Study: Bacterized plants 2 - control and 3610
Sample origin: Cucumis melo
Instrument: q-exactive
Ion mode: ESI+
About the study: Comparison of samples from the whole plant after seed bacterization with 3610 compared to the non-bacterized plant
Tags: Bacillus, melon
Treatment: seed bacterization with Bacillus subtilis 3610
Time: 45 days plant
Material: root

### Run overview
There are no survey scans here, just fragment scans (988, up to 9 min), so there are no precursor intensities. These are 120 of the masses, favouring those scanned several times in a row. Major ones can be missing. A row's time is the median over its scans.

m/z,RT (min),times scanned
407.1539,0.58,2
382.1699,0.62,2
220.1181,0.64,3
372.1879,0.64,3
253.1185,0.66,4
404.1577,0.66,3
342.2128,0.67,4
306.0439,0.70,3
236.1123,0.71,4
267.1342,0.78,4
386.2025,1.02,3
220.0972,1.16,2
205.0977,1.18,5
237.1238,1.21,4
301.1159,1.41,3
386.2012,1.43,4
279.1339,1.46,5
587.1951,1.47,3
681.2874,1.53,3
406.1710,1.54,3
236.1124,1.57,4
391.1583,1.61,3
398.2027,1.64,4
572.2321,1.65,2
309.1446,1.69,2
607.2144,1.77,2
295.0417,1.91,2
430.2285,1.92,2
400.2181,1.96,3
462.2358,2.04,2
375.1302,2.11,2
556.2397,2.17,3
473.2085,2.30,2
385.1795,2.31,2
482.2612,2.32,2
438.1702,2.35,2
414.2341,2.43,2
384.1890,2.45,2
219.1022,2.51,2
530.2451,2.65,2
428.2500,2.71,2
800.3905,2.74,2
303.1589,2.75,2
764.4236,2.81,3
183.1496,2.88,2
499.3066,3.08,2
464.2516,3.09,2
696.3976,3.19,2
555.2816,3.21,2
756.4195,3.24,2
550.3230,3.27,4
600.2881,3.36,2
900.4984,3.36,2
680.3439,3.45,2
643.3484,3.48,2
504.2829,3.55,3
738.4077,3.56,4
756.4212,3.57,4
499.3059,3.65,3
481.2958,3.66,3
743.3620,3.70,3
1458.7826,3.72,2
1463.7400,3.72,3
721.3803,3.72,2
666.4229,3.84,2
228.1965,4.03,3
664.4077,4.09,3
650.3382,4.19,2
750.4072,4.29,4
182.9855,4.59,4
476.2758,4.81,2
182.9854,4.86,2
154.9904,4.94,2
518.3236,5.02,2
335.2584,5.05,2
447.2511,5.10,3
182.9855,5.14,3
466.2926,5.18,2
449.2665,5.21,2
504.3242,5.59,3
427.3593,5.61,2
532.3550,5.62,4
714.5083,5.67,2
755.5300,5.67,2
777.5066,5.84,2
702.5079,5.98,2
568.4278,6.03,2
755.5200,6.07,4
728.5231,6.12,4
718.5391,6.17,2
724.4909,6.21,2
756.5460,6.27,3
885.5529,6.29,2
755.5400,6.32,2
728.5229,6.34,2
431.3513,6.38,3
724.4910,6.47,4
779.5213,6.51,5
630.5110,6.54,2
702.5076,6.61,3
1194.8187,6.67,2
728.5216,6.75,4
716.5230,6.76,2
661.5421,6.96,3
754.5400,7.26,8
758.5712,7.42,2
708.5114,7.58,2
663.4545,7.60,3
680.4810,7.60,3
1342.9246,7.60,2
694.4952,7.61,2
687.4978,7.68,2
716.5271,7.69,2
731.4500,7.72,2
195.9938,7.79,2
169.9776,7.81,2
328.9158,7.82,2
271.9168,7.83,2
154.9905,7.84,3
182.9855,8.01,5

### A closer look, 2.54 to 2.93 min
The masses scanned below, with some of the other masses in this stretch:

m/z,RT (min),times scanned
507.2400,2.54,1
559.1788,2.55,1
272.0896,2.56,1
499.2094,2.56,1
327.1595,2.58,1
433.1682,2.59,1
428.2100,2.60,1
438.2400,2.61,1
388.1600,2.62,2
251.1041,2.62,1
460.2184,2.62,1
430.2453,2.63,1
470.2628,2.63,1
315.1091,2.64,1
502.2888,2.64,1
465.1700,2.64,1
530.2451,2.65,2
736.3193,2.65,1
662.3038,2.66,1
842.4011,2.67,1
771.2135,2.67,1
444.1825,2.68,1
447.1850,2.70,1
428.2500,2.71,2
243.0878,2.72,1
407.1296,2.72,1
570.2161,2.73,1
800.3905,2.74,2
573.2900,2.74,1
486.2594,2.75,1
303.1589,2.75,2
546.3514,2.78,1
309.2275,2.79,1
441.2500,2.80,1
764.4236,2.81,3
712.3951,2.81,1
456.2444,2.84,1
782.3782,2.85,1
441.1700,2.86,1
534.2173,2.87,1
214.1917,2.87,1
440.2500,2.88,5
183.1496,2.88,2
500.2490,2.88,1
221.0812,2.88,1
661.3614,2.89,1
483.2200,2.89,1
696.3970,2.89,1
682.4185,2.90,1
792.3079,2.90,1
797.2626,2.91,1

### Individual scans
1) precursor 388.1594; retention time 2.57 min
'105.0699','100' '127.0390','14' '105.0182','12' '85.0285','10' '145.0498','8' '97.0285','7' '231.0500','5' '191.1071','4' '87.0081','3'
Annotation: Likely formula C17H22O9 ([M+NH4]+, ion C17H26NO9+). (p = 0.99).
Ranked candidates for C17H22O9 [M+NH4]+: CC(OC1OC(COC(=O)CC(=O)O)C(O)C(O)C1O)c1ccccc1 (in silico) 0.19; O=C(O)CC(=O)OCC1OC(OCCc2ccccc2)C(O)C(O)C1O (in silico) 0.03; not listed 0.78
Annotated peaks: 85.0285: C4H5O2+; 97.0285: C5H5O2+; 105.0182: C3H5O4+; 105.0699: C8H9+; 127.0390: C6H7O3+; 145.0498: C6H9O4+; 231.0500: C9H11O7+

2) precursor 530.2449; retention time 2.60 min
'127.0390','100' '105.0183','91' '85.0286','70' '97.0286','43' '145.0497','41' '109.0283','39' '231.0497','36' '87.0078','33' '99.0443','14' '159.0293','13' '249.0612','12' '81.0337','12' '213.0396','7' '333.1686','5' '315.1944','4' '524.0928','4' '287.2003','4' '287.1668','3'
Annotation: Likely formula C21H36O14 ([M+NH4]+, ion C21H40NO14+). (p = 0.96).
Annotated peaks: 81.0337: C5H5O+; 85.0286: C4H5O2+; 87.0078: C3H3O3+; 97.0286: C5H5O2+; 99.0443: C5H7O2+; 105.0183: C3H5O4+; 109.0283: C6H5O2+; 127.0390: C6H7O3+; 145.0497: C6H9O4+; 159.0293: C6H7O5+; 213.0396: C9H9O6+; 231.0497: C9H11O7+; 249.0612: C9H13O8+; 315.1944: C20H27O3+; 333.1686: C19H25O5+

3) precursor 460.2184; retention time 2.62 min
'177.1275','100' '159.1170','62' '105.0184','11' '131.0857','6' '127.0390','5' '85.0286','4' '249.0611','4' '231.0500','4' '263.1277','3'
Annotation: Ion C21H34NO10+; neutral C21H30O10, RDBE 7; structure open.
Annotated peaks: 85.0286: C4H5O2+; 105.0184: C3H5O4+; 127.0390: C6H7O3+; 131.0857: C10H11+; 159.1170: C12H15+; 177.1275: C12H17O+

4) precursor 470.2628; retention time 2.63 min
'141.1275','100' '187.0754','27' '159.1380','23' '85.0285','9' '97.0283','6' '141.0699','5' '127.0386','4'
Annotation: Likely formula C20H36O11 ([M+NH4]+, ion C20H40NO11+). (p = 0.99).
Annotated peaks: 85.0285: C4H5O2+; 97.0283: C5H5O2+; 141.0699: C11H9+; 141.1275: C9H17O+; 159.1380: C9H19O2+; 187.0754: C12H11O2+

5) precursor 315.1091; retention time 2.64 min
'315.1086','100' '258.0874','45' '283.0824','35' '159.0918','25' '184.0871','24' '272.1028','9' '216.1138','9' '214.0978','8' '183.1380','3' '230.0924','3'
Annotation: Likely formula C15H14N4O4 ([M+H]+, ion C15H15N4O4+). (p = 0.97).
Annotated peaks: 159.0918: C10H11N2+; 184.0871: C11H10N3+; 214.0978: C12H12N3O+; 216.1138: C12H14N3O+; 230.0924: C12H12N3O2+; 258.0874: C13H12N3O3+; 272.1028: C14H14N3O3+; 283.0824: C14H11N4O3+; 315.1086: precursor

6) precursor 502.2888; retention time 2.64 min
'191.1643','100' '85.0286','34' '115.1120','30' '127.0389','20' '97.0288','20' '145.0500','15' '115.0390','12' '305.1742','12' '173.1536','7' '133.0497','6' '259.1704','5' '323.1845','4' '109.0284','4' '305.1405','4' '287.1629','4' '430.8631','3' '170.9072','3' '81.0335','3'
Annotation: Likely formula C21H40O12 ([M+NH4]+, ion C21H44NO12+). (p = 0.94).
Annotated peaks: 85.0286: C4H5O2+; 97.0288: C5H5O2+; 109.0284: C6H5O2+; 115.0390: C5H7O3+; 115.1120: C7H15O+; 127.0389: C6H7O3+; 133.0497: C5H9O4+; 145.0500: C6H9O4+; 173.1536: C10H21O2+; 191.1643: C10H23O3+; 259.1704: C17H23O2+; 323.1845: C18H27O5+

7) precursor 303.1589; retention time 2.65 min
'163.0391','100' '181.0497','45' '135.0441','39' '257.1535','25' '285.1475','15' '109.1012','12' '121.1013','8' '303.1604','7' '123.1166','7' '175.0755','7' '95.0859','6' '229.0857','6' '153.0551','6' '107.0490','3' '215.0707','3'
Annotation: Ion formula C18H23O4+; adduct and structure open. (p = 1.00).
Annotated peaks: 95.0859: C7H11+; 109.1012: C8H13+; 121.1013: C9H13+; 123.1166: C9H15+; 135.0441: C8H7O2+; 153.0551: C8H9O3+; 163.0391: C9H7O3+; 175.0755: C11H11O2+; 181.0497: C9H9O4+; 229.0857: C14H13O3+; 257.1535: C17H21O2+; 285.1475: C18H21O3+; 303.1604: precursor

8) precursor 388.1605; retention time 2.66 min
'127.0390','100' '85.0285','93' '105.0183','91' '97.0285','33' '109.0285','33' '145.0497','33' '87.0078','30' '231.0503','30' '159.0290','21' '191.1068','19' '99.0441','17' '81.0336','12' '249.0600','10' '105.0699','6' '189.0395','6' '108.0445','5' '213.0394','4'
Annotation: Likely formula C17H22O9 ([M+NH4]+, ion C17H26NO9+). (p = 0.99). Likely class: Organooxygen compounds.
Ranked candidates for C17H22O9 [M+NH4]+: O=C(O)CC(=O)OCC1OC(OCCc2ccccc2)C(O)C(O)C1O (in silico) 0.15; not listed 0.85
Annotated peaks: 81.0336: C5H5O+; 85.0285: C4H5O2+; 87.0078: C3H3O3+; 97.0285: C5H5O2+; 99.0441: C5H7O2+; 105.0183: C3H5O4+; 105.0699: C8H9+; 109.0285: C6H5O2+; 127.0390: C6H7O3+; 145.0497: C6H9O4+; 159.0290: C6H7O5+; 189.0395: C7H9O6+; 191.1068: C12H15O2+; 213.0394: C9H9O6+; 231.0503: C9H11O7+; 249.0600: C9H13O8+

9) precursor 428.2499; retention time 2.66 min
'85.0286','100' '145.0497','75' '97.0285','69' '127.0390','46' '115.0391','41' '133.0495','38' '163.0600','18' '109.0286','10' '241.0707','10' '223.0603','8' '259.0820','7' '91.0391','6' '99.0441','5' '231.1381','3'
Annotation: Likely formula C18H34O10 ([M+NH4]+, ion C18H38NO10+). (p = 1.00). Likely class: Fatty Acyls.
Annotated peaks: 85.0286: C4H5O2+; 91.0391: C3H7O3+; 97.0285: C5H5O2+; 99.0441: C5H7O2+; 109.0286: C6H5O2+; 115.0391: C5H7O3+; 127.0390: C6H7O3+; 133.0495: C5H9O4+; 145.0497: C6H9O4+; 163.0600: C6H11O5+; 223.0603: C11H11O5+

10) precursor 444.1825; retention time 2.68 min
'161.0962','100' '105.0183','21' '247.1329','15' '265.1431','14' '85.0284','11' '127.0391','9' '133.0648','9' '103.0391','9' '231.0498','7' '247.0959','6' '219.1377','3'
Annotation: Ranked ion formulas (unconfirmed): C15H30N3O12+, score 0.53; C27H26NO5+, score 0.12. Assuming C15H30N3O12+: fragment formulas: 247.0959 C14H15O4+, 231.0498 C9H11O7+, 161.0962 C11H13O+, 133.0648 C9H9O+, 127.0391 C6H7O3+, 105.0183 C3H5O4+, 103.0391 C4H7O3+, 85.0284 C4H5O2+.

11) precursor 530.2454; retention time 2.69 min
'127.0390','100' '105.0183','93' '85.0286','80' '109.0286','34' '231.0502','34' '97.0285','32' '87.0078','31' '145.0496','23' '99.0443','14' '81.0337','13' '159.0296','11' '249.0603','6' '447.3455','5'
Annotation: Likely formula C21H36O14 ([M+NH4]+, ion C21H40NO14+). (p = 0.96).
Annotated peaks: 81.0337: C5H5O+; 85.0286: C4H5O2+; 87.0078: C3H3O3+; 97.0285: C5H5O2+; 99.0443: C5H7O2+; 105.0183: C3H5O4+; 109.0286: C6H5O2+; 127.0390: C6H7O3+; 145.0496: C6H9O4+; 159.0296: C6H7O5+; 231.0502: C9H11O7+; 249.0603: C9H13O8+

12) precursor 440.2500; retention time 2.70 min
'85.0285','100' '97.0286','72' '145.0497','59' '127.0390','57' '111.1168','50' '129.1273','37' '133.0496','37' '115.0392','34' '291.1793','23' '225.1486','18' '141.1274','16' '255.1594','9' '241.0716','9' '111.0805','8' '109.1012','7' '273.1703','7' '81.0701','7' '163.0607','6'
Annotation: Likely formula C19H34O10 ([M+NH4]+, ion C19H38NO10+). (p = 0.97).
Annotated peaks: 81.0701: C6H9+; 85.0285: C4H5O2+; 97.0286: C5H5O2+; 109.1012: C8H13+; 111.0805: C7H11O+; 111.1168: C8H15+; 115.0392: C5H7O3+; 127.0390: C6H7O3+; 129.1273: C8H17O+; 133.0496: C5H9O4+; 141.1274: C9H17O+; 145.0497: C6H9O4+; 163.0607: C6H11O5+; 225.1486: C13H21O3+; 241.0716: C11H13O6+; 273.1703: C14H25O5+; 291.1793: C14H27O6+

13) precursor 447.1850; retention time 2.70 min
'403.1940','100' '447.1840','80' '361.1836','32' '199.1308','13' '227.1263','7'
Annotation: Likely formula C18H32O11 ([M+Na]+, ion C18H32NaO11+). (p = 0.95).
Annotated peaks: 199.1308: C9H20NaO3+; 227.1263: C10H20NaO4+; 361.1836: C15H30NaO8+; 403.1940: C17H32NaO9+; 447.1840: precursor

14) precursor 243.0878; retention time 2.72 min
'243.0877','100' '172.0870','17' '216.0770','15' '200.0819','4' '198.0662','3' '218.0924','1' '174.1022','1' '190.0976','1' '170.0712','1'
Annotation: Neutral formula C12H10N4O2 ([M+H]+); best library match lumichrome, SMILES n1c2cc(C)c(C)cc2nc2c(=O)[nH]c(=O)[nH]c12.
Annotated peaks: 172.0870: C10H10N3+; 198.0662: C11H8N3O+; 200.0819: C11H10N3O+; 216.0770: C11H10N3O2+; 243.0877: precursor

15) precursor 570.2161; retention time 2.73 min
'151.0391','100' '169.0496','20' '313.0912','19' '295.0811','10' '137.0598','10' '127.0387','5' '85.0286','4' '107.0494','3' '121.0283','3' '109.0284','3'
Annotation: Likely formula C26H32O13 ([M+NH4]+, ion C26H36NO13+). (p = 0.95). Likely class: Tannins.
Annotated peaks: 127.0387: C6H7O3+; 137.0598: C8H9O2+; 151.0391: C8H7O3+; 169.0496: C8H9O4+; 295.0811: C14H15O7+; 313.0912: C14H17O8+

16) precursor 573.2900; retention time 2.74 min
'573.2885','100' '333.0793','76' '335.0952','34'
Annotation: Ion formula probably C26H46NaO12+. (p = 0.71).
Annotated peaks: 333.0793: C11H18NaO10+; 335.0952: C11H20NaO10+; 573.2885: precursor

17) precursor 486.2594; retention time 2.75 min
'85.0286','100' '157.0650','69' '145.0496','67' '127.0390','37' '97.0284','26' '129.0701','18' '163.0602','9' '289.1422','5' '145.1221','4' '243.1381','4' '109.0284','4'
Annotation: Low-mass fragments fit 129.0701 C10H9+, 127.0390 C6H7O3+, 97.0284 C5H5O2+, 85.0286 C4H5O2+. Ranked ion formulas (unconfirmed): C22H42NNaO7P+, score 0.11.

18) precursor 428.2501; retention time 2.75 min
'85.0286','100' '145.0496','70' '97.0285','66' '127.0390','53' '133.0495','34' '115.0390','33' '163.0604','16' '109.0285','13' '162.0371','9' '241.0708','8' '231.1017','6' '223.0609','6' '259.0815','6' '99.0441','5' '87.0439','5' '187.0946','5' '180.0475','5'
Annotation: Likely formula C18H34O10 ([M+NH4]+, ion C18H38NO10+). (p = 0.99). Likely class: Fatty Acyls.
Annotated peaks: 85.0286: C4H5O2+; 87.0439: C4H7O2+; 97.0285: C5H5O2+; 99.0441: C5H7O2+; 109.0285: C6H5O2+; 115.0390: C5H7O3+; 127.0390: C6H7O3+; 133.0495: C5H9O4+; 145.0496: C6H9O4+; 163.0604: C6H11O5+; 223.0609: C11H11O5+; 231.1017: C14H15O3+

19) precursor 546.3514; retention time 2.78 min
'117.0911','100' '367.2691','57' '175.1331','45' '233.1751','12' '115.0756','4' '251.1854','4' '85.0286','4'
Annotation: Likely formula C24H48O12 ([M+NH4]+, ion C24H52NO12+). (p = 0.94).
Ranked candidates for C24H48O12 [M+NH4]+: CC(CO)OCC(C)OCC(C)OCC(C)OCC(C)OCC(C)OC1OC(CO)C(O)C(O)C1O (in silico) 0.08; CC(O)COC(C)COC(C)COC(C)COC(C)COC(C)COC1OC(CO)C(O)C(O)C1O (in silico) 0.08; not listed 0.84
Annotated peaks: 115.0756: C6H11O2+; 117.0911: C6H13O2+; 175.1331: C9H19O3+; 233.1751: C12H25O4+; 367.2691: C18H39O7+

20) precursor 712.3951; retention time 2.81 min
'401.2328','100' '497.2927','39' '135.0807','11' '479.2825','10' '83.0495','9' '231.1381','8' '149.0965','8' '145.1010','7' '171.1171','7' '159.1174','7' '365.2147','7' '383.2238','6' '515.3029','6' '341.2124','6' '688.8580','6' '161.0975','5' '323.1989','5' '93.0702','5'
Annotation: Likely formula C36H54O13 ([M+NH4]+, ion C36H58NO13+). (p = 0.95). Likely class: Steroids and steroid derivatives.
Annotated peaks: 83.0495: C5H7O+; 93.0702: C7H9+; 135.0807: C9H11O+; 145.1010: C11H13+; 149.0965: C10H13O+; 159.1174: C12H15+; 171.1171: C13H15+; 231.1381: C15H19O2+; 341.2124: C22H29O3+; 383.2238: C24H31O4+; 401.2328: C24H33O5+

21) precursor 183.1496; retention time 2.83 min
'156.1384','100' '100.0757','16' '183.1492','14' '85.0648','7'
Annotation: Likely formula C10H18N2O ([M+H]+, ion C10H19N2O+). (p = 0.99).
Annotated peaks: 85.0648: C5H9O+; 100.0757: C5H10NO+; 156.1384: C9H18NO+; 183.1492: precursor

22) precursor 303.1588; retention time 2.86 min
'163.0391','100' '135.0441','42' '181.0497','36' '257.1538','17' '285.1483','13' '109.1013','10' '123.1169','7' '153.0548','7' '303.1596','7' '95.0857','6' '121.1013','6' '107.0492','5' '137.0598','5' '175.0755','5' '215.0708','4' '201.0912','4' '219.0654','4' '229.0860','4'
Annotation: Ion formula C18H23O4+; adduct and structure open. (p = 1.00).
Annotated peaks: 95.0857: C7H11+; 107.0492: C7H7O+; 109.1013: C8H13+; 121.1013: C9H13+; 123.1169: C9H15+; 135.0441: C8H7O2+; 137.0598: C8H9O2+; 153.0548: C8H9O3+; 163.0391: C9H7O3+; 175.0755: C11H11O2+; 181.0497: C9H9O4+; 201.0912: C13H13O2+; 215.0708: C13H11O3+; 219.0654: C12H11O4+; 229.0860: C14H13O3+; 257.1538: C17H21O2+; 285.1483: C18H21O3+; 303.1596: precursor

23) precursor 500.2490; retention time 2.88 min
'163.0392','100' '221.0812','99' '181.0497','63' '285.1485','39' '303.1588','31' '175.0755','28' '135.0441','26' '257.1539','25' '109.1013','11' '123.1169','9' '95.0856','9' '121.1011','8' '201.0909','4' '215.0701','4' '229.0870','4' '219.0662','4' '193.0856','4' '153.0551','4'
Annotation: Likely formula C24H34O10 ([M+NH4]+, ion C24H38NO10+). (p = 0.98).
Annotated peaks: 95.0856: C7H11+; 109.1013: C8H13+; 121.1011: C9H13+; 123.1169: C9H15+; 135.0441: C8H7O2+; 163.0392: C9H7O3+; 175.0755: C11H11O2+; 181.0497: C9H9O4+; 201.0909: C13H13O2+; 215.0701: C13H11O3+; 221.0812: C12H13O4+; 229.0870: C14H13O3+; 257.1539: C17H21O2+; 303.1588: C18H23O4+

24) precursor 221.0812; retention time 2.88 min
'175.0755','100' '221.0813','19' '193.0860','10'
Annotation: Ion formula C12H13O4+; adduct and structure open. (p = 1.00).
Annotated peaks: 175.0755: C11H11O2+; 193.0860: C11H13O3+; 221.0813: precursor

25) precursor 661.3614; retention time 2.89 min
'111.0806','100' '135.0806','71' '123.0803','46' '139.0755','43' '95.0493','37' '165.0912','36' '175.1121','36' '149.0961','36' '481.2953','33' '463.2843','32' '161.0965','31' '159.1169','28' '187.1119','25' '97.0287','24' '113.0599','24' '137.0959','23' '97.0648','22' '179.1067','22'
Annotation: Ion formula C36H53O11+; adduct and structure open. (p = 0.99).
Annotated peaks: 95.0493: C6H7O+; 97.0287: C5H5O2+; 97.0648: C6H9O+; 111.0806: C7H11O+; 113.0599: C6H9O2+; 123.0803: C8H11O+; 135.0806: C9H11O+; 137.0959: C9H13O+; 139.0755: C8H11O2+; 149.0961: C10H13O+; 159.1169: C12H15+; 161.0965: C11H13O+; 165.0912: C10H13O2+; 175.1121: C12H15O+; 179.1067: C11H15O2+; 187.1119: C13H15O+; 463.2843: C30H39O4+; 481.2953: C30H41O5+

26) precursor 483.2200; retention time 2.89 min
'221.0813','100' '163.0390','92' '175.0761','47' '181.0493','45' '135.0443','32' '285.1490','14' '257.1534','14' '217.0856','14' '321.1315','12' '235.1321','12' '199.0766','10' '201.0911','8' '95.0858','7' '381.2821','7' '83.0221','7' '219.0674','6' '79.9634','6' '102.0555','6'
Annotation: Low-mass fragments fit 102.0555 C4H8NO2+, 95.0858 C7H11+.

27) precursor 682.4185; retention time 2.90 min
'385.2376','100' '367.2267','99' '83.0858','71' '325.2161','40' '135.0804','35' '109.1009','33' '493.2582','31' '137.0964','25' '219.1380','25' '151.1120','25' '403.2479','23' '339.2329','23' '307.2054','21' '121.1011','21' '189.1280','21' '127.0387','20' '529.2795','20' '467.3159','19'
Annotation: Likely formula C36H56O11 ([M+NH4]+, ion C36H60NO11+). (p = 0.96).
Annotated peaks: 83.0858: C6H11+; 109.1009: C8H13+; 121.1011: C9H13+; 127.0387: C6H7O3+; 135.0804: C9H11O+; 137.0964: C9H13O+; 151.1120: C10H15O+; 189.1280: C13H17O+; 219.1380: C14H19O2+; 307.2054: C22H27O+; 325.2161: C22H29O2+; 339.2329: C23H31O2+; 367.2267: C24H31O3+; 385.2376: C24H33O4+; 403.2479: C24H35O5+

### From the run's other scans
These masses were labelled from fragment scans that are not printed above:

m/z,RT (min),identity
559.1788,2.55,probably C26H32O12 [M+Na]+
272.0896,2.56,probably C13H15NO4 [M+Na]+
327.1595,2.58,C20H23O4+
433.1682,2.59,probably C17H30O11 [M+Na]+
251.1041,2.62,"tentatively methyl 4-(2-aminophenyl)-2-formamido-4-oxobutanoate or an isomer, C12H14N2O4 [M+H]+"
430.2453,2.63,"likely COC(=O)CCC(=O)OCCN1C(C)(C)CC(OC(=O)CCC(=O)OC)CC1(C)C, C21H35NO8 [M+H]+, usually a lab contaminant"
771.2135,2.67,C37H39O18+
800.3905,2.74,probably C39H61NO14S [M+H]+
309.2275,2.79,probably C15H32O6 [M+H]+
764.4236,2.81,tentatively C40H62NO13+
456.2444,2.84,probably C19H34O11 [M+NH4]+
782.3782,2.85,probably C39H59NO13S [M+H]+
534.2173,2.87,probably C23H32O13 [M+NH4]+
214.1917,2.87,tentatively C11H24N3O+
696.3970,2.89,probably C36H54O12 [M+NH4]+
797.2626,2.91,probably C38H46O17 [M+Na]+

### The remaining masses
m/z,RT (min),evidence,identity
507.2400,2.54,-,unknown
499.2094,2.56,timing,probably [2M+H]+ of the molecule that gives 272.0896 (C13H15NO4)
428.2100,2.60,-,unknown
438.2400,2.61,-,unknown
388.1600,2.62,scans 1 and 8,probably C17H22O9 [M+NH4]+
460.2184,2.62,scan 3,C21H34NO10+
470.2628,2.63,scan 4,probably C20H36O11 [M+NH4]+
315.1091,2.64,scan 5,probably C15H14N4O4 [M+H]+
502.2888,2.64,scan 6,probably C21H40O12 [M+NH4]+
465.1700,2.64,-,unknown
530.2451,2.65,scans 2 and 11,probably C21H36O14 [M+NH4]+
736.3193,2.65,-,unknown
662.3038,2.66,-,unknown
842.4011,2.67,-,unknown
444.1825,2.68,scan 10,unknown
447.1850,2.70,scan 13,probably C18H32O11 [M+Na]+
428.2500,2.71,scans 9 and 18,probably C18H34O10 [M+NH4]+
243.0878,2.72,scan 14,"putatively lumichrome, C12H10N4O2 [M+H]+"
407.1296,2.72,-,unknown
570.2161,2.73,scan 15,probably C26H32O13 [M+NH4]+
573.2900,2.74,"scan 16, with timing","tentatively C26H46NaO12+, though it may just be [M+2Na-H]+ of the molecule that gives 546.3514 (C24H48O12)"
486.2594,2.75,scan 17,unknown
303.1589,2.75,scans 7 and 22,C18H23O4+
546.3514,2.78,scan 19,probably C24H48O12 [M+NH4]+
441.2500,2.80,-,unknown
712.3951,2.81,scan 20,probably C36H54O13 [M+NH4]+
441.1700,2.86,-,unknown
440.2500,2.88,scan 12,probably C19H34O10 [M+NH4]+
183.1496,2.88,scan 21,probably C10H18N2O [M+H]+
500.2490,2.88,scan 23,probably C24H34O10 [M+NH4]+
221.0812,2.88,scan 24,C12H13O4+
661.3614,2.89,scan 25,C36H53O11+
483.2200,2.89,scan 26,unknown
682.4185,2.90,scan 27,probably C36H56O11 [M+NH4]+
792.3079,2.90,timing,probably [M+NH4]+ of the molecule that gives 797.2626 (C38H46O17)

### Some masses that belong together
- At 2.56 min, 2 masses probably come from one molecule, C13H15NO4: 272.0896 [M+Na]+ and 499.2094 [2M+H]+.
- At 2.91 min, 2 masses probably come from one molecule, C38H46O17: 797.2626 [M+Na]+ and 792.3079 [M+NH4]+.